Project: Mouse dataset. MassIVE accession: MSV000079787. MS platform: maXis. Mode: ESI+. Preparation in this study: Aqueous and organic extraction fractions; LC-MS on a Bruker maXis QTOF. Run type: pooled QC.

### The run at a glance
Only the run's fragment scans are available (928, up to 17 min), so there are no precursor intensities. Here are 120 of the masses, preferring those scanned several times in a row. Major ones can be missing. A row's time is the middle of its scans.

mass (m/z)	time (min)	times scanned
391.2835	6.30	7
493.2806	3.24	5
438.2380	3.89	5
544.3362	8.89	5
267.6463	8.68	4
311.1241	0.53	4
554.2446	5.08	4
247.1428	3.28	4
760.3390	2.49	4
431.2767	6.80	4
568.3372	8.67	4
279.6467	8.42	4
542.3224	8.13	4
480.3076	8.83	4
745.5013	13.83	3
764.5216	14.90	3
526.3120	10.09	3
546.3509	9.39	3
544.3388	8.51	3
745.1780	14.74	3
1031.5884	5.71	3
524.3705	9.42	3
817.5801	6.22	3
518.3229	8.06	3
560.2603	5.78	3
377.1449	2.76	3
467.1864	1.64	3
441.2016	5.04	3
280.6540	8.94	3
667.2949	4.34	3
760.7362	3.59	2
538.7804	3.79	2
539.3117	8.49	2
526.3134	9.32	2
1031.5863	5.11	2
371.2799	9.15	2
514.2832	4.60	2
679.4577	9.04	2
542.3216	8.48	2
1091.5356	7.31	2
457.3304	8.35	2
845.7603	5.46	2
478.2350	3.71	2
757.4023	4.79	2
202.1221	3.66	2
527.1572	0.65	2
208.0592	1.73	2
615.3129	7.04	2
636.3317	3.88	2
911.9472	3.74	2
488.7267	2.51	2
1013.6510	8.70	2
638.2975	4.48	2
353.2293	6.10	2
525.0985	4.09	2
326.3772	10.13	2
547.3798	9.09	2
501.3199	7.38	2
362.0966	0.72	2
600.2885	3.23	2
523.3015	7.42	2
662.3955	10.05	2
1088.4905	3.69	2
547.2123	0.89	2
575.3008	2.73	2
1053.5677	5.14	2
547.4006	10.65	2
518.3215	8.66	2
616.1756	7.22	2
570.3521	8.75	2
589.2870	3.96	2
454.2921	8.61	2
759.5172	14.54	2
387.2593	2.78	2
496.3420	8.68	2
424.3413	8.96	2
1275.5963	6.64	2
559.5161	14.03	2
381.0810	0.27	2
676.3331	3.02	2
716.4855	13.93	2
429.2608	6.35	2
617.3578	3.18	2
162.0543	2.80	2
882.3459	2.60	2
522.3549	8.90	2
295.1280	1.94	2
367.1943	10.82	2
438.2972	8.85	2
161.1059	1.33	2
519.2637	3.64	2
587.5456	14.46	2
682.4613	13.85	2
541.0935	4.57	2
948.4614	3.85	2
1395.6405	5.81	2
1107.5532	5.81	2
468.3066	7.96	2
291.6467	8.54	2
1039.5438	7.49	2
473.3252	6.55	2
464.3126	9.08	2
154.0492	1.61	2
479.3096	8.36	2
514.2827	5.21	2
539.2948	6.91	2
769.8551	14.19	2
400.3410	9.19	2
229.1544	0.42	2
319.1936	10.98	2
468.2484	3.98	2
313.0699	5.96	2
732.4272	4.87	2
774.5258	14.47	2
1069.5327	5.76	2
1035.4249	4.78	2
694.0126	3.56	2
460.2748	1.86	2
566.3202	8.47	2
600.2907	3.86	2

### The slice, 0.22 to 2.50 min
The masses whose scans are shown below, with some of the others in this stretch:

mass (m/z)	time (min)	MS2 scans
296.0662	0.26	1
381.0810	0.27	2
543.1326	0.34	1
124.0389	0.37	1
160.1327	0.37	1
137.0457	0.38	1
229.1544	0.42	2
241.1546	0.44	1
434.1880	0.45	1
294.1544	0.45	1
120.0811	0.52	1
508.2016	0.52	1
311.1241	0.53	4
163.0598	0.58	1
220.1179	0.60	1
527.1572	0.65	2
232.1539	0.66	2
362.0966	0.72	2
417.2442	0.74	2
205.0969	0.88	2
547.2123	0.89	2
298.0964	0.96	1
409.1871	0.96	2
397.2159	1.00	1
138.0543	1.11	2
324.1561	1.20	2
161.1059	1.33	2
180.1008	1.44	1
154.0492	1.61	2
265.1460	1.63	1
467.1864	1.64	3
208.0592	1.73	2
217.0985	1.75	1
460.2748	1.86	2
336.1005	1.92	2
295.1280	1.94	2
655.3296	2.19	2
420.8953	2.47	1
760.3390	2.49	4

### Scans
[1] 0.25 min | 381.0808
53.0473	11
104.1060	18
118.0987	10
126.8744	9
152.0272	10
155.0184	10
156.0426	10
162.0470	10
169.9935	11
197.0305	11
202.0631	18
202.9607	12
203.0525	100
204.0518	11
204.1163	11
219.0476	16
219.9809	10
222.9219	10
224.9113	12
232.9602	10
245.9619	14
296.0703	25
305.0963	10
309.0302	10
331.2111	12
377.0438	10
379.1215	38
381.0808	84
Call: Low-mass fragments fit 104.1060 C5H14NO+. Often a marker: 104.1060 (choline); isomers are possible. No formula scored well. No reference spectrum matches.

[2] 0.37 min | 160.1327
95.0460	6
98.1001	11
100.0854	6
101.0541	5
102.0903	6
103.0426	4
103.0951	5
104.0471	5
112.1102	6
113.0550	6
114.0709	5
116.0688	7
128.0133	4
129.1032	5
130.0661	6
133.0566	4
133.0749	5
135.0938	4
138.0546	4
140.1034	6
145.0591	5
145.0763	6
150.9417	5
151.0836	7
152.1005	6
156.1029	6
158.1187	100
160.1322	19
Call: Tentative composition C8H18NO2+.

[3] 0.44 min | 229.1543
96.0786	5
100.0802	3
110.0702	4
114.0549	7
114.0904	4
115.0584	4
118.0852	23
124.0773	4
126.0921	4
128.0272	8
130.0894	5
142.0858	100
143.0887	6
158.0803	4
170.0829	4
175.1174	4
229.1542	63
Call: Ion C11H21N2O3+, likely [M+H]+ of C11H20N2O3; structure open. Confidence 0.88.
Annotated peaks:
  114.0549 C5H8NO2+
  118.0852 C5H12NO2+
  142.0858 C7H12NO2+ (loss of C4H9NO)
  158.0803 C7H12NO3+ (loss of C4H9N)
  229.1542 C11H21N2O3+ (precursor)

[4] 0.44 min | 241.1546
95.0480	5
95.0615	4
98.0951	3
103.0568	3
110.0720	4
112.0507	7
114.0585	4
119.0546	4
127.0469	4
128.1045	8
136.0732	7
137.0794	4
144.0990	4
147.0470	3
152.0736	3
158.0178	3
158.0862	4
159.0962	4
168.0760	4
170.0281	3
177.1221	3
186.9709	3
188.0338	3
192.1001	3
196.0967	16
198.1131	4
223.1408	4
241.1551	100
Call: Tentative composition C12H21N2O3+.

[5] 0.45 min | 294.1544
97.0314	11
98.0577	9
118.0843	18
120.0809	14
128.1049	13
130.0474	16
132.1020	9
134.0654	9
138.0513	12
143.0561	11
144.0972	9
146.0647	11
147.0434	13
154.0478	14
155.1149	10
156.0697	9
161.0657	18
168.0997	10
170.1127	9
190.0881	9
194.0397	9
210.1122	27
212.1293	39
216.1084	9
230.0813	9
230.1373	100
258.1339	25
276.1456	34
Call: Ion C12H24NO7+, likely [M+H]+ of C12H23NO7; structure open. Confidence 0.75. Class: Carboxylic acids and derivatives.
Annotated peaks:
  120.0809 C8H10N+
  132.1020 C6H14NO2+
  147.0434 C9H7O2+
  210.1122 C11H16NO3+
  230.1373 C11H20NO4+ (loss of CH2O2 + H2O)
  258.1339 C12H20NO5+ (loss of 2 H2O)

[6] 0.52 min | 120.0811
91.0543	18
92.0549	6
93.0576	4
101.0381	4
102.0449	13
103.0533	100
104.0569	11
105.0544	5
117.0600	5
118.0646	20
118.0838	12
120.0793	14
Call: Ion formula C8H10N+; adduct and structure open. Confidence 1.00.
Annotated peaks:
  91.0543 C7H7+ (loss of CH3N)
  103.0533 C8H7+ (loss of NH3)
  120.0793 C8H10N+ (precursor)

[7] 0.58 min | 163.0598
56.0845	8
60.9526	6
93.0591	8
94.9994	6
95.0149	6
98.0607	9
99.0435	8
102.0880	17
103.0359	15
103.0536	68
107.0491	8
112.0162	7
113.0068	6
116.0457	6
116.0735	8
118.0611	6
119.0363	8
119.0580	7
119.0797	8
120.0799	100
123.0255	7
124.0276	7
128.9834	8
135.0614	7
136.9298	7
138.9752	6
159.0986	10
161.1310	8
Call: No formula scored well. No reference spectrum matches.

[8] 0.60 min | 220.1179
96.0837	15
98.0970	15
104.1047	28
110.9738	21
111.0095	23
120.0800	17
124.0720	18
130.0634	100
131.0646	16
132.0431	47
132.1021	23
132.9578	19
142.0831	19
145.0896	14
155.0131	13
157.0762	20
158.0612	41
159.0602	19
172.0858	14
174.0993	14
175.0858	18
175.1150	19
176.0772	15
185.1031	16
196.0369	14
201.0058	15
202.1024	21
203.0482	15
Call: Tentative composition C9H18NO5+. A better scan would help confirm this. Some main peaks are unassigned, so the spectrum may be mixed.

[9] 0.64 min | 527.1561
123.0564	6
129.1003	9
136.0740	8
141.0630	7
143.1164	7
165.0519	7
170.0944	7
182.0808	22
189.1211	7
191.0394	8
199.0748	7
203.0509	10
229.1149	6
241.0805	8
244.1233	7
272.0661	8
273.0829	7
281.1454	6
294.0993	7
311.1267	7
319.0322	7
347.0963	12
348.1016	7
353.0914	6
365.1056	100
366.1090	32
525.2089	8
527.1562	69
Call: Ion formula C18H32NaO16+; adduct and structure open. Confidence 0.99. Class: Organooxygen compounds.
Annotated peaks:
  165.0519 C7H10NaO3+
  199.0748 C13H11O2+
  203.0509 C6H12NaO6+
  353.0914 C9H21O14+
  527.1562 C18H32NaO16+ (precursor)

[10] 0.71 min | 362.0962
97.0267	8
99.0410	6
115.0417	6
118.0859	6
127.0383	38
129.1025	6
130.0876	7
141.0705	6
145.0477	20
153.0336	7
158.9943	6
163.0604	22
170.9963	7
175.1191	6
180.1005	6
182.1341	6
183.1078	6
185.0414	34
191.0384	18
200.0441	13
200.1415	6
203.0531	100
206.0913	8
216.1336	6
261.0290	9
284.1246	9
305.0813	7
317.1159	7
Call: Losses from the precursor: C6H10O5 to 200.0441. Low-mass fragments fit 129.1025 C6H13N2O+, 118.0859 C5H12NO2+. No formula scored well. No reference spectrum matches.

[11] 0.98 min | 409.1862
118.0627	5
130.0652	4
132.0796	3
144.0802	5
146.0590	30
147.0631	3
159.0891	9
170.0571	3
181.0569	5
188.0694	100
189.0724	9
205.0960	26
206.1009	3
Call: Ion formula C22H25N4O4+; adduct and structure open. Confidence 0.99. Class: Indoles and derivatives.
Annotated peaks:
  144.0802 C10H10N+
  146.0590 C9H8NO+
  188.0694 C11H10NO2+
  205.0960 C11H13N2O2+

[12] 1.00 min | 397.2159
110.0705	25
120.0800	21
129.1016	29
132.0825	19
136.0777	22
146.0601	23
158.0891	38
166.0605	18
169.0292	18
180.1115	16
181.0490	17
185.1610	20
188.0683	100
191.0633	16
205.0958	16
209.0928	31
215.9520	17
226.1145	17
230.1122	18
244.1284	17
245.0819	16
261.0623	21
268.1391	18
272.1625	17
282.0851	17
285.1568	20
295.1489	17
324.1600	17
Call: Low-mass fragments fit 120.0800 C8H10N+, 110.0705 C5H8N3+. Often a marker: 120.0800 (phenylalanine immonium), 110.0705 (histidine immonium); isomers are possible. No formula scored well. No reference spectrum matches.

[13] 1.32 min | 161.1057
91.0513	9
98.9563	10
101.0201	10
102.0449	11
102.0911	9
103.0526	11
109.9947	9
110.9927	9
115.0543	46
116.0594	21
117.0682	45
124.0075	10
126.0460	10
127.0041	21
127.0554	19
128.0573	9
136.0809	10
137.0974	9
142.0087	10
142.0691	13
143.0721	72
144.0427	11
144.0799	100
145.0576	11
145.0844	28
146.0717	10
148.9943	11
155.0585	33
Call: Losses from the precursor: NH3 to 144.0799. Low-mass fragments fit 144.0799 C10H10N+, 115.0543 C9H7+, 102.0911 C5H12NO+. No formula scored well. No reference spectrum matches.

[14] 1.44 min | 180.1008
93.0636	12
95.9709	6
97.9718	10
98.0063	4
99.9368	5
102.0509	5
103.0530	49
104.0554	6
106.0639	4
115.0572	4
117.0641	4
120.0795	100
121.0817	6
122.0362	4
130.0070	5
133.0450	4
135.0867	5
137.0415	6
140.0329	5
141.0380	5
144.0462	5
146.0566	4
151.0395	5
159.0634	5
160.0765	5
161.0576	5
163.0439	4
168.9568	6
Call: Ion C10H14NO2+, likely [M+H]+ of C10H13NO2; structure open. Confidence 0.73.
Annotated peaks:
  103.0530 C8H7+ (loss of C2H7NO2)
  106.0639 C7H8N+ (loss of C3H6O2)
  120.0795 C8H10N+ (loss of C2H4O2)

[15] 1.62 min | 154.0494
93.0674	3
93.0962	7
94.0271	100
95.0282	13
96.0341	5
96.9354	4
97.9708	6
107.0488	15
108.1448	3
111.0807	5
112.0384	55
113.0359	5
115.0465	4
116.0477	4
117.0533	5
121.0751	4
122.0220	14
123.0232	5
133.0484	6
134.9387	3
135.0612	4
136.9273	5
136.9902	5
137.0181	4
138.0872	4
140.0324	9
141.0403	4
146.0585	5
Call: Tentative composition C7H8NO3+. The call may need more than this one scan. Some main peaks are unassigned, so the spectrum may be mixed.

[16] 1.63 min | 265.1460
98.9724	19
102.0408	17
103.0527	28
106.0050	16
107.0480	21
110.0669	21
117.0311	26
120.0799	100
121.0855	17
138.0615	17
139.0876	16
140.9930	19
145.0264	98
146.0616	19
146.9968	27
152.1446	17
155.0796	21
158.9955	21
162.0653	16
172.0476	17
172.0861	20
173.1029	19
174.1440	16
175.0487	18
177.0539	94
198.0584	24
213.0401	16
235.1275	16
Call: Low-mass fragments fit 120.0799 C8H10N+. Often a marker: 120.0799 (phenylalanine immonium); isomers are possible. No formula scored well. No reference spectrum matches.

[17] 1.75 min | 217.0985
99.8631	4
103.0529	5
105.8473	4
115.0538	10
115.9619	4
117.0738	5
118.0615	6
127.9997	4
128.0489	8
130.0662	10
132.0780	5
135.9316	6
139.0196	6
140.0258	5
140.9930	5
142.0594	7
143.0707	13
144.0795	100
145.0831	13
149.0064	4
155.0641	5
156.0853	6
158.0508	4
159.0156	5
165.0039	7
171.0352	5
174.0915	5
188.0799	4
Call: Low-mass fragments fit 128.0489 C9H6N+, 115.0538 C9H7+, 103.0529 C8H7+. No formula scored well. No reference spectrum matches.

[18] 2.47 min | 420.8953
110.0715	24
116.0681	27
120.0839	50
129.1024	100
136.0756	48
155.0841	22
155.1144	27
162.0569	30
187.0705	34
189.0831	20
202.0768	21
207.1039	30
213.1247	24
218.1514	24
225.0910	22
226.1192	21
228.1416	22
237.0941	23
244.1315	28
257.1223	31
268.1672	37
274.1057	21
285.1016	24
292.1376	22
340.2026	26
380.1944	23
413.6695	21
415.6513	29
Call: Low-mass fragments fit 155.0841 C12H11+, 136.0756 C8H10NO+, 129.1024 C6H13N2O+. Often a marker: 136.0756 (tyrosine immonium); isomers are possible. No formula scored well. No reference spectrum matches.

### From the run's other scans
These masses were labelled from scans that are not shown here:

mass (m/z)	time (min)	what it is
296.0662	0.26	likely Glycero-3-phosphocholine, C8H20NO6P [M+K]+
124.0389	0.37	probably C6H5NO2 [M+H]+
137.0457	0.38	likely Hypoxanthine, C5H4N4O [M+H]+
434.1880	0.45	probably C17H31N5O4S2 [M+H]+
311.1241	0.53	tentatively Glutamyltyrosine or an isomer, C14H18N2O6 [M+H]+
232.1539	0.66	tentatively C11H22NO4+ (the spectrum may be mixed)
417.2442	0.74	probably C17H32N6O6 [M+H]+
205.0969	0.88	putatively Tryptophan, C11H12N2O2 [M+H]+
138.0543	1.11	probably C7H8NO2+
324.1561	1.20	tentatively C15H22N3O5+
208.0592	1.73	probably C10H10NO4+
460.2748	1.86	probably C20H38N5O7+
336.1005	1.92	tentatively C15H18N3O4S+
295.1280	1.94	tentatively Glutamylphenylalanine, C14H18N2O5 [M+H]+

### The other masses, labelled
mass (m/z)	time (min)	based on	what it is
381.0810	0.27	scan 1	unassigned
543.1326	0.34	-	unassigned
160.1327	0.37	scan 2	tentatively C8H18NO2+
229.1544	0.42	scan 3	probably C11H20N2O3 [M+H]+
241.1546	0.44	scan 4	tentatively C12H21N2O3+
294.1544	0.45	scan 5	probably C12H23NO7 [M+H]+
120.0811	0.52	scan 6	C8H10N+
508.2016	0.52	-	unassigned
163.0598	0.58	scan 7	unassigned
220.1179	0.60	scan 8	tentatively C9H18NO5+ (the spectrum may be mixed)
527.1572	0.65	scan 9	C18H32NaO16+
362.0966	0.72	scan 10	unassigned
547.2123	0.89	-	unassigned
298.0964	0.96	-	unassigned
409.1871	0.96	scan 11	C22H25N4O4+
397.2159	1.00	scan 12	unassigned
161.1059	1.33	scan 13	unassigned
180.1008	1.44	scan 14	probably C10H13NO2 [M+H]+
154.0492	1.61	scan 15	tentatively C7H8NO3+ (the spectrum may be mixed)
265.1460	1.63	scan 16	unassigned
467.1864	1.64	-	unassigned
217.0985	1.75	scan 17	unassigned
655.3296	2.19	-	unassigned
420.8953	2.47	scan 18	unassigned
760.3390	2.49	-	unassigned